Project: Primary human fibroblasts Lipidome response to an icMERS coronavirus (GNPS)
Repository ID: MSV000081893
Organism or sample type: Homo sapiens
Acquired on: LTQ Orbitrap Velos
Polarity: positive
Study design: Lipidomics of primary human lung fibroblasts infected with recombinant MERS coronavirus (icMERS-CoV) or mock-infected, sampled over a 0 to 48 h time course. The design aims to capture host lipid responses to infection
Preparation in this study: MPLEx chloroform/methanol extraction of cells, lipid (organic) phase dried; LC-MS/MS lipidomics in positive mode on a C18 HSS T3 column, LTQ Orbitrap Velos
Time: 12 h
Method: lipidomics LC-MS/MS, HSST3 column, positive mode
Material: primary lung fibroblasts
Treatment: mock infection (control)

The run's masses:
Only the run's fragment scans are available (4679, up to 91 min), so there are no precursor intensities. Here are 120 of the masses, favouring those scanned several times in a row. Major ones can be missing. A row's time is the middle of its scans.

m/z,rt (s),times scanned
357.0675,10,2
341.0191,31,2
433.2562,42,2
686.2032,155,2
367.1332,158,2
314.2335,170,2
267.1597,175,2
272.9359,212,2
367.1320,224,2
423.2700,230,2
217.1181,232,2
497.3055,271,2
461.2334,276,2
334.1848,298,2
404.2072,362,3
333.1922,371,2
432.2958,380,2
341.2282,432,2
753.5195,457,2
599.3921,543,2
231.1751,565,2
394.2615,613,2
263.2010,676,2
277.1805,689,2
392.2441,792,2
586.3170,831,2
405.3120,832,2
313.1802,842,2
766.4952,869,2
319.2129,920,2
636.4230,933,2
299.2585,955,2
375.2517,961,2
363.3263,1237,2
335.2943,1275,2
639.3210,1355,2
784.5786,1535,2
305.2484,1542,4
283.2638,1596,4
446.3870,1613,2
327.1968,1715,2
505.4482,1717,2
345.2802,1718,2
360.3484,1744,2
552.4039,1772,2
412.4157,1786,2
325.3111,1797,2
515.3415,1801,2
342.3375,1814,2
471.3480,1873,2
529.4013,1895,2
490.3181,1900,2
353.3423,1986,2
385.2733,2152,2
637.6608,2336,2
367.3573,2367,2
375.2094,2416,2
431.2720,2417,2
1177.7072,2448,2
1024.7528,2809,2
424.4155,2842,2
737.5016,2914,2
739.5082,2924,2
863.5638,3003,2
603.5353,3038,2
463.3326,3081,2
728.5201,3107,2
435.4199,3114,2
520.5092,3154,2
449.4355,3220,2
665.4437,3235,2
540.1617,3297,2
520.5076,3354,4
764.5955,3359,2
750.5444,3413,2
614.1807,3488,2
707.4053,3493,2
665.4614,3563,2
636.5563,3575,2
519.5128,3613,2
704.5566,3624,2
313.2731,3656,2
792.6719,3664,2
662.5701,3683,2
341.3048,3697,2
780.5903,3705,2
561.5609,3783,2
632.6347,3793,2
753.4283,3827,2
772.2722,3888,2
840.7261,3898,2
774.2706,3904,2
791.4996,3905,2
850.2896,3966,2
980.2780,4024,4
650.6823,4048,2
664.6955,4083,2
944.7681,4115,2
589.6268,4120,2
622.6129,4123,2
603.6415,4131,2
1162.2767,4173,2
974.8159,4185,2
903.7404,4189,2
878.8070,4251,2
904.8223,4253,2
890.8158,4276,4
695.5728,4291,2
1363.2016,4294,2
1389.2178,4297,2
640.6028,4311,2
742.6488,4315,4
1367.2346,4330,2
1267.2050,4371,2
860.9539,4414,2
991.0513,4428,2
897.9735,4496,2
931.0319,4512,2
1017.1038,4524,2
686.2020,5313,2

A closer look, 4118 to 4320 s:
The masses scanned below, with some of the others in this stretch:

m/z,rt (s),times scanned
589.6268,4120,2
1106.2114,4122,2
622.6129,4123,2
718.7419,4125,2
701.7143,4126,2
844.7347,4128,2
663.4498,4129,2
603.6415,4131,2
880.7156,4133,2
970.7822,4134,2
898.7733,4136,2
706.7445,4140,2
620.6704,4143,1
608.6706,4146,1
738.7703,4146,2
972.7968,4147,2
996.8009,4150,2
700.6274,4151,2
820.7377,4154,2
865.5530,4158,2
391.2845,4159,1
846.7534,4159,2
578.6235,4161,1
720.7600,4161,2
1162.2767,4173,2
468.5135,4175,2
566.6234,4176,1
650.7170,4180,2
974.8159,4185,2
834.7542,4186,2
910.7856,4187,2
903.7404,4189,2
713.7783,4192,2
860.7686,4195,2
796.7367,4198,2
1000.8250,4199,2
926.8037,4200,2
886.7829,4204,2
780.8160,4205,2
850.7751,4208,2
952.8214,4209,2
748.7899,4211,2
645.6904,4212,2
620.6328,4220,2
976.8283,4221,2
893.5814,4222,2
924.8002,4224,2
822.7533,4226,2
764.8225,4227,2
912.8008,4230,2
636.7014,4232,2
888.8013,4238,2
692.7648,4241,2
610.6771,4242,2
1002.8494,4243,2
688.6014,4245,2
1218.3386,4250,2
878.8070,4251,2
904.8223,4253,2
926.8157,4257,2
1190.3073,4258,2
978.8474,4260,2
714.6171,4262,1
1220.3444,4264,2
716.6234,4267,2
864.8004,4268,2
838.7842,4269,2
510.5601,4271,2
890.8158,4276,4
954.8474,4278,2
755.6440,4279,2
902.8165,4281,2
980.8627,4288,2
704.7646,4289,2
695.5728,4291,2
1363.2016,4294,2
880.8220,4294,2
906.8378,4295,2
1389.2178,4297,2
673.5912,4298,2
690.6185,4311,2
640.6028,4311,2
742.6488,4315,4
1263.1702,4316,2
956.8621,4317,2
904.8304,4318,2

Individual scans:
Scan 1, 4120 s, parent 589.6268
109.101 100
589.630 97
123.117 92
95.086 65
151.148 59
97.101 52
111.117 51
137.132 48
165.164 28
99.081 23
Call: Ion formula probably C41H81O+. Estimated probability 0.52.
Assigned peaks: m/z 95.086 C7H11+ | m/z 97.101 C7H13+ | m/z 99.081 C6H11O+ | m/z 109.101 C8H13+ | m/z 111.117 C8H15+ | m/z 123.117 C9H15+ | m/z 137.132 C10H17+ | m/z 151.148 C11H19+ | m/z 165.164 C12H21+ | m/z 589.630 C41H81O+ (precursor)

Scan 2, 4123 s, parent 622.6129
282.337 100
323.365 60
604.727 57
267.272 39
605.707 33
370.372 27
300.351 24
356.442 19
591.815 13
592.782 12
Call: Ion formula probably C40H80NO3+. This scan alone may not settle the call.

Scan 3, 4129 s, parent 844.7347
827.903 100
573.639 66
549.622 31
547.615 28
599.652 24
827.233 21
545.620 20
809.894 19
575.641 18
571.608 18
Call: Ion formula probably C53H98NO6+. This scan alone may not settle the call.

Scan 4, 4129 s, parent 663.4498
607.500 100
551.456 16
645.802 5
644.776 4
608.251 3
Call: The ion is C42H64O4P+. This scan alone may not settle the call. Much of the strong signal is not assigned to this ion.

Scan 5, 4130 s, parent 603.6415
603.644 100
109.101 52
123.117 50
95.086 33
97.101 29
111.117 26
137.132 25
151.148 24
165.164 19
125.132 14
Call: Ion formula probably C42H83O+. Estimated probability 0.74.
Assigned peaks: m/z 95.086 C7H11+ | m/z 97.101 C7H13+ | m/z 109.101 C8H13+ | m/z 111.117 C8H15+ | m/z 123.117 C9H15+ | m/z 125.132 C9H17+ | m/z 137.132 C10H17+ | m/z 151.148 C11H19+ | m/z 165.164 C12H21+ | m/z 603.644 C42H83O+ (precursor)

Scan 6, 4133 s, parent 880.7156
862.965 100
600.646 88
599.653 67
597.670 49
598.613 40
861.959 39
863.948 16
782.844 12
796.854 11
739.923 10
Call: The ion is C52H99NO7P+. This scan alone may not settle the call.

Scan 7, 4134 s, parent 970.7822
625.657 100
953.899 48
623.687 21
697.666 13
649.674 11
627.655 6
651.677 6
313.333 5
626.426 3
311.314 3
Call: The ion is C63H104NO6+. This scan alone may not settle the call.

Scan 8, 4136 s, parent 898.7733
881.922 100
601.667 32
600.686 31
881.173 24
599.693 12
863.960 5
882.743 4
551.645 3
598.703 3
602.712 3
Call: Ion formula probably C57H102NO6+. The selected precursor is its M+2 isotope peak.

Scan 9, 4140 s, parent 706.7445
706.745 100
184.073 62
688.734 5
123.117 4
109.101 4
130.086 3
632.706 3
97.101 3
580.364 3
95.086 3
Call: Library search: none. Formula: undetermined. By mass alone: 123.117 C9H15+, 109.101 C8H13+.

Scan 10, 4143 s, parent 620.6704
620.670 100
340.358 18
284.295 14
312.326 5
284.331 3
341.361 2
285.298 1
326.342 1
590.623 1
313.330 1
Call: Ion formula probably C42H86NO+. Estimated probability 0.67.
Assigned peaks: m/z 284.295 C18H38NO+ | m/z 284.331 C19H42N+ | m/z 312.326 C20H42NO+ | m/z 326.342 C21H44NO+ | m/z 340.358 C22H46NO+ | m/z 620.670 C42H86NO+ (precursor)

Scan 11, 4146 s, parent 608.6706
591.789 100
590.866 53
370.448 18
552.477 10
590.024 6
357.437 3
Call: Ion formula probably C41H86NO+.

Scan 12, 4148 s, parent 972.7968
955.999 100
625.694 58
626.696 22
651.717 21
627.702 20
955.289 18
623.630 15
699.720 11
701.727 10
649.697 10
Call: Ion formula probably C63H106NO6+. This scan alone may not settle the call.

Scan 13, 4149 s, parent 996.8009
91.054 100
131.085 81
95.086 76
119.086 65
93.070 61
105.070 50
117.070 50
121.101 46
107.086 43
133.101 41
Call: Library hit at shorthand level: TG 62:12 | C65H102O6 | [M+NH4]+. Compound class: triacylglycerol.
Assigned peaks: m/z 91.054 C7H7+ | m/z 93.070 C7H9+ | m/z 95.086 C7H11+ | m/z 105.070 C8H9+ | m/z 107.086 C8H11+ | m/z 117.070 C9H9+ | m/z 119.086 C9H11+ | m/z 121.101 C9H13+ | m/z 131.085 C10H11+ | m/z 133.101 C10H13+

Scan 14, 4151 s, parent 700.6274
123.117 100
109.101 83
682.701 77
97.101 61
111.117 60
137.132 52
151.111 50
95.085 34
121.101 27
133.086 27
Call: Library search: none. Formula: undetermined. By mass alone: 137.132 C10H17+, 123.117 C9H15+, 121.101 C9H13+, 111.117 C8H15+, 109.101 C8H13+, 97.101 C7H13+, 95.085 C7H11+.

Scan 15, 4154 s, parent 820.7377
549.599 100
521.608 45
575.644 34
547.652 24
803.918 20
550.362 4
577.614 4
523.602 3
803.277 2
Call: Likely formula C51H94O6 ([M+NH4]+, ion C51H98NO6+).

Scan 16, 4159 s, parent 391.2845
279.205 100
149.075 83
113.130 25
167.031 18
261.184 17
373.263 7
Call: Ion formula probably C24H39O4+. Much of the strong signal is not assigned to this ion.

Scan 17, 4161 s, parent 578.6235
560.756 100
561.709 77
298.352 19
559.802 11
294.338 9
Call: Likely inorganic or metal-containing ion. This scan alone may not settle the call. Estimated probability 0.78.

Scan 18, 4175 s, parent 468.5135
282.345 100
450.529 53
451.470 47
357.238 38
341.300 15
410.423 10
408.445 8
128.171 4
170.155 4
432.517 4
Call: The ion is C31H66NO+. This scan alone may not settle the call. Much of the strong signal is not assigned to this ion.

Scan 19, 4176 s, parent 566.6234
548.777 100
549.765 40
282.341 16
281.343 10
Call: The ion is C38H80NO+. This scan alone may not settle the call.

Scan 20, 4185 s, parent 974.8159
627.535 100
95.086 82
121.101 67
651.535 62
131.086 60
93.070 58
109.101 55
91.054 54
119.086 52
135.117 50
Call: [M+NH4]+ of TG 60:9, C63H104O6 (rule-based lipid annotation).
Assigned peaks: m/z 91.054 C7H7+ | m/z 93.070 C7H9+ | m/z 95.086 C7H11+ | m/z 109.101 C8H13+ | m/z 119.086 C9H11+ | m/z 121.101 C9H13+ | m/z 131.086 C10H11+ | m/z 135.117 C10H15+ | m/z 627.535 C41H71O4+ | m/z 651.535 C43H71O4+

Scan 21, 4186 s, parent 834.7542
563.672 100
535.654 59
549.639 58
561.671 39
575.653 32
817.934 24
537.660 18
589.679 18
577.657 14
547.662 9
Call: Ion formula probably C52H100NO6+.

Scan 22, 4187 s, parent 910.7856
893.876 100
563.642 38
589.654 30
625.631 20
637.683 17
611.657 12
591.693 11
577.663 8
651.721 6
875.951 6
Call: Ion formula probably C58H104NO6+.

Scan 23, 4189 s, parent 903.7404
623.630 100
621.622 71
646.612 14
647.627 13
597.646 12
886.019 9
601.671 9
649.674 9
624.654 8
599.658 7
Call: Likely formula C57H100O6 ([M+Na]+, ion C57H100NaO6+). Estimated probability 0.89. Likely class: Glycerolipids. This scan alone may not settle the call.
Assigned peaks: m/z 621.622 C41H81O3+ | m/z 623.630 C41H83O3+

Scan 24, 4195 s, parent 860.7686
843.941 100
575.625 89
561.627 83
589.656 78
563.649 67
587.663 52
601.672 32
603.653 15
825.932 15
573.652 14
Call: Ion formula probably C54H102NO6+.

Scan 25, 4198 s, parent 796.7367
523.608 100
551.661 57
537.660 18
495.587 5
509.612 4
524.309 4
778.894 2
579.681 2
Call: The ion is C49H98NO6+. This scan alone may not settle the call.

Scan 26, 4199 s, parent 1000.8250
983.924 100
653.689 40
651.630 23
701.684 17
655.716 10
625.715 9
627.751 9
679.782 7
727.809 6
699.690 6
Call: Ion formula probably C65H108NO6+. The selected precursor is its M+2 isotope peak.

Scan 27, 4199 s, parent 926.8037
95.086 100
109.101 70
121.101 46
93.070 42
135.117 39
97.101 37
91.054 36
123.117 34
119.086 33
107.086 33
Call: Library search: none. Formula: undetermined. By mass alone: 135.117 C10H15+, 123.117 C9H15+, 121.101 C9H13+, 119.086 C9H11+, 109.101 C8H13+, 107.086 C8H11+, 97.101 C7H13+, 95.086 C7H11+, 93.070 C7H9+, 91.054 C7H7+. Often a marker: 91.054 (benzyl or tropylium); isomers are possible.

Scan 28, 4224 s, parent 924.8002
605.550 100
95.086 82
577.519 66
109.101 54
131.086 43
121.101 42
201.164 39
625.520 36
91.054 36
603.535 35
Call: triacylglycerol; TG 56:6; C59H102O6; [M+NH4]+. Only the total of carbons and double bonds is known.
Assigned peaks: m/z 91.054 C7H7+ | m/z 95.086 C7H11+ | m/z 109.101 C8H13+ | m/z 121.101 C9H13+ | m/z 131.086 C10H11+ | m/z 201.164 C15H21+ | m/z 577.519 C37H69O4+ | m/z 603.535 C39H71O4+ | m/z 605.550 C39H73O4+ | m/z 625.520 C41H69O4+

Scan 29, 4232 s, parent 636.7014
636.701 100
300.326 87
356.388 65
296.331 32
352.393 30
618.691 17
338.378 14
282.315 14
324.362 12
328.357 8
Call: Ion formula probably C43H90NO+. Estimated probability 0.66.
Assigned peaks: m/z 282.315 C19H40N+ | m/z 296.331 C20H42N+ | m/z 300.326 C19H42NO+ | m/z 324.362 C22H46N+ | m/z 328.357 C21H46NO+ | m/z 338.378 C23H48N+ | m/z 352.393 C24H50N+ | m/z 356.388 C23H50NO+ | m/z 618.691 C43H88N+ (H2O lost) | m/z 636.701 C43H90NO+ (precursor)

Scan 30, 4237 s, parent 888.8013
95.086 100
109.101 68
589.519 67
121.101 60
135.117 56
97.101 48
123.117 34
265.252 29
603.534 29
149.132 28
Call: triacylglycerol; TG 53:3; C56H102O6; [M+NH4]+. Sum composition; the individual chains are not resolved.
Assigned peaks: m/z 95.086 C7H11+ | m/z 97.101 C7H13+ | m/z 109.101 C8H13+ | m/z 121.101 C9H13+ | m/z 123.117 C9H15+ | m/z 135.117 C10H15+ | m/z 149.132 C11H17+ | m/z 265.252 C18H33O+ | m/z 589.519 C38H69O4+ | m/z 603.534 C39H71O4+

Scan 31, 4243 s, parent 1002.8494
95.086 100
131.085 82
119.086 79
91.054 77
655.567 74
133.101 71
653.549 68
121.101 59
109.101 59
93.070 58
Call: The ion is C65H112NO6+. Estimated probability 0.99. Likely class: Glycerolipids.
Assigned peaks: m/z 91.054 C7H7+ | m/z 93.070 C7H9+ | m/z 95.086 C7H11+ | m/z 109.101 C8H13+ | m/z 119.086 C9H11+ | m/z 121.101 C9H13+ | m/z 131.085 C10H11+ | m/z 133.101 C10H13+ | m/z 653.549 C43H73O4+ | m/z 655.567 C43H75O4+

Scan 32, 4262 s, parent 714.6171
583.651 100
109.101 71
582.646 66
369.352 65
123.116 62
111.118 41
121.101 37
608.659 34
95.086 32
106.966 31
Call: cholesteryl ester; CE 22:6; C49H76O2; [M+NH4]+. The chain is known only by its carbons and double bonds.
Assigned peaks: m/z 95.086 C7H11+ | m/z 109.101 C8H13+ | m/z 121.101 C9H13+ | m/z 123.116 C9H15+ | m/z 369.352 C27H45+

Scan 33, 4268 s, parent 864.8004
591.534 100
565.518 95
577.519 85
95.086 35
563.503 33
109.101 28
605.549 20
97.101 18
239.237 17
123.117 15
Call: [M+NH4]+ of TG 51:1, C54H102O6 (rule-based lipid annotation).
Assigned peaks: m/z 95.086 C7H11+ | m/z 97.101 C7H13+ | m/z 109.101 C8H13+ | m/z 123.117 C9H15+ | m/z 239.237 C16H31O+ | m/z 563.503 C36H67O4+ | m/z 565.518 C36H69O4+ | m/z 577.519 C37H69O4+ | m/z 591.534 C38H71O4+ | m/z 605.549 C39H73O4+

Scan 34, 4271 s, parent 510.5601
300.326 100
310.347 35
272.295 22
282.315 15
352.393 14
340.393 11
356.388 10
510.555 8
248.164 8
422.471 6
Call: The ion is C34H72NO+. Estimated probability 0.97.
Assigned peaks: m/z 272.295 C17H38NO+ | m/z 282.315 C19H40N+ | m/z 300.326 C19H42NO+ | m/z 310.347 C21H44N+ | m/z 340.393 C23H50N+ | m/z 352.393 C24H50N+ | m/z 356.388 C23H50NO+ | m/z 422.471 C29H60N+ (C5H12O lost) | m/z 510.555 C34H72NO+ (precursor)

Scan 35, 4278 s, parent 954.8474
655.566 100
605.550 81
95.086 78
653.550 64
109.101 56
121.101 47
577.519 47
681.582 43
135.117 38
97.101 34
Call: Lipid: TG 58:5 (C61H108O6, [M+NH4]+).
Assigned peaks: m/z 95.086 C7H11+ | m/z 97.101 C7H13+ | m/z 109.101 C8H13+ | m/z 121.101 C9H13+ | m/z 135.117 C10H15+ | m/z 577.519 C37H69O4+ | m/z 605.550 C39H73O4+ | m/z 653.550 C43H73O4+ | m/z 655.566 C43H75O4+ | m/z 681.582 C45H77O4+

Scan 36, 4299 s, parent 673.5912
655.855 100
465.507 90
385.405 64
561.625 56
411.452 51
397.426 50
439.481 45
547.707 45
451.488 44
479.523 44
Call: Ion formula probably C47H77O2+. This ion alone may not settle the call.

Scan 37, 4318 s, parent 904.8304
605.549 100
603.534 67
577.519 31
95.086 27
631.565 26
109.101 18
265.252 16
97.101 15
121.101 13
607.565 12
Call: triacylglycerol; TG 54:2; C57H106O6; [M+NH4]+. Sum composition; the individual chains are not resolved.
Assigned peaks: m/z 95.086 C7H11+ | m/z 97.101 C7H13+ | m/z 109.101 C8H13+ | m/z 121.101 C9H13+ | m/z 265.252 C18H33O+ | m/z 577.519 C37H69O4+ | m/z 603.534 C39H71O4+ | m/z 605.549 C39H73O4+ | m/z 607.565 C39H75O4+ | m/z 631.565 C41H75O4+

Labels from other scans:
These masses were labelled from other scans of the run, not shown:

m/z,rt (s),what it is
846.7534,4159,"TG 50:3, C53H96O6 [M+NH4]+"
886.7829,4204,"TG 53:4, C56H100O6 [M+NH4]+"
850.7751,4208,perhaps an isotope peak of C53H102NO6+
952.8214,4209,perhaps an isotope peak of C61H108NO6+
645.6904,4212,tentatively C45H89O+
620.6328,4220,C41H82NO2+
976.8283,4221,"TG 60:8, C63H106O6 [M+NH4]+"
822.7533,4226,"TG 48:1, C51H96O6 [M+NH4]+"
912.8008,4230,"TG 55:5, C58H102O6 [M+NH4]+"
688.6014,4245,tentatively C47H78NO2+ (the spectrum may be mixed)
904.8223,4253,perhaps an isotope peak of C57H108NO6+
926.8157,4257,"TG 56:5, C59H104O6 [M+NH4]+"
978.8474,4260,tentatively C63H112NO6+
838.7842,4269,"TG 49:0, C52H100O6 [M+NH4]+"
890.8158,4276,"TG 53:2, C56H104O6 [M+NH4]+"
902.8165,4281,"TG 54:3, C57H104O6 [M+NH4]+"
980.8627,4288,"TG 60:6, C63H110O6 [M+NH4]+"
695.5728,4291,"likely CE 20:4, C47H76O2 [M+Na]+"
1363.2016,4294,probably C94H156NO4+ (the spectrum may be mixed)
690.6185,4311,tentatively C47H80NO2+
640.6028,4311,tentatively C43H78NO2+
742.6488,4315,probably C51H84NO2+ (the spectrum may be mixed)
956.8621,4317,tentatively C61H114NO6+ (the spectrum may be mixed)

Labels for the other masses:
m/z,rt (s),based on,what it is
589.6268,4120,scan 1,tentatively C41H81O+
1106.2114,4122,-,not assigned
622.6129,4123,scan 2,tentatively C40H80NO3+
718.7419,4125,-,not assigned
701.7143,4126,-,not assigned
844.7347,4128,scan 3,tentatively C53H98NO6+
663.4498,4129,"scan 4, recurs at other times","probably C42H64O4P+ (the spectrum may be mixed) (perhaps background, or a peak's tail)"
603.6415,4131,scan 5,tentatively C42H83O+
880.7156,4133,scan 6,probably C52H99NO7P+
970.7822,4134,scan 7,probably C63H104NO6+
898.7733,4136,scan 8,perhaps an isotope peak of C57H102NO6+
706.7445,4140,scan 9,not assigned
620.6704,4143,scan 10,tentatively C42H86NO+
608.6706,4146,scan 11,tentatively C41H86NO+
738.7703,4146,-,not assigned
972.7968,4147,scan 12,tentatively C63H106NO6+
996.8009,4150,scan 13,"putatively TG 62:12, C65H102O6 [M+NH4]+"
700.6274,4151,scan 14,not assigned
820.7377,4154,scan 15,probably C51H94O6 [M+NH4]+
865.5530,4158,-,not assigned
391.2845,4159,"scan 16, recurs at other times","tentatively C24H39O4+ (the spectrum may be mixed) (perhaps background, or a peak's tail)"
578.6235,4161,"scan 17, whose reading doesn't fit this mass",not assigned
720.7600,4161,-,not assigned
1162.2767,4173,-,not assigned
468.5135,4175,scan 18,probably C31H66NO+ (the spectrum may be mixed)
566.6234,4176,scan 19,probably C38H80NO+
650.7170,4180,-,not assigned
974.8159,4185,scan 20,"TG 60:9, C63H104O6 [M+NH4]+"
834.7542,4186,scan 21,tentatively C52H100NO6+
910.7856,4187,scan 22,tentatively C58H104NO6+
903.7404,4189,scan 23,probably C57H100O6 [M+Na]+
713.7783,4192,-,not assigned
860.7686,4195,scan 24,tentatively C54H102NO6+
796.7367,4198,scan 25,probably C49H98NO6+
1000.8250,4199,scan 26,perhaps an isotope peak of C65H108NO6+
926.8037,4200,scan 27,not assigned
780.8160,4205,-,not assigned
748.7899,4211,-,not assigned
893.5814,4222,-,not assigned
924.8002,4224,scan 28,"TG 56:6, C59H102O6 [M+NH4]+"
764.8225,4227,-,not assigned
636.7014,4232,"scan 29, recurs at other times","tentatively C43H90NO+ (perhaps background, or a peak's tail)"
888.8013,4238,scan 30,"TG 53:3, C56H102O6 [M+NH4]+"
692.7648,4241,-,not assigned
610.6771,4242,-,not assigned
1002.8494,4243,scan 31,C65H112NO6+
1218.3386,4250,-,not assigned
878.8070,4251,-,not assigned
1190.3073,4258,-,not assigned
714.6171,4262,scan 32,"CE 22:6, C49H76O2 [M+NH4]+"
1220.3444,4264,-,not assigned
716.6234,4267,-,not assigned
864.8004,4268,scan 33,"TG 51:1, C54H102O6 [M+NH4]+"
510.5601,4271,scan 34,C34H72NO+
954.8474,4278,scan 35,"TG 58:5, C61H108O6 [M+NH4]+"
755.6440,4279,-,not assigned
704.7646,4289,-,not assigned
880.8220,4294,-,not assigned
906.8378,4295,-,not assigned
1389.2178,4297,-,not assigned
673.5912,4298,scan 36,tentatively C47H77O2+
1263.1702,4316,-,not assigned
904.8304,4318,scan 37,"TG 54:2, C57H106O6 [M+NH4]+"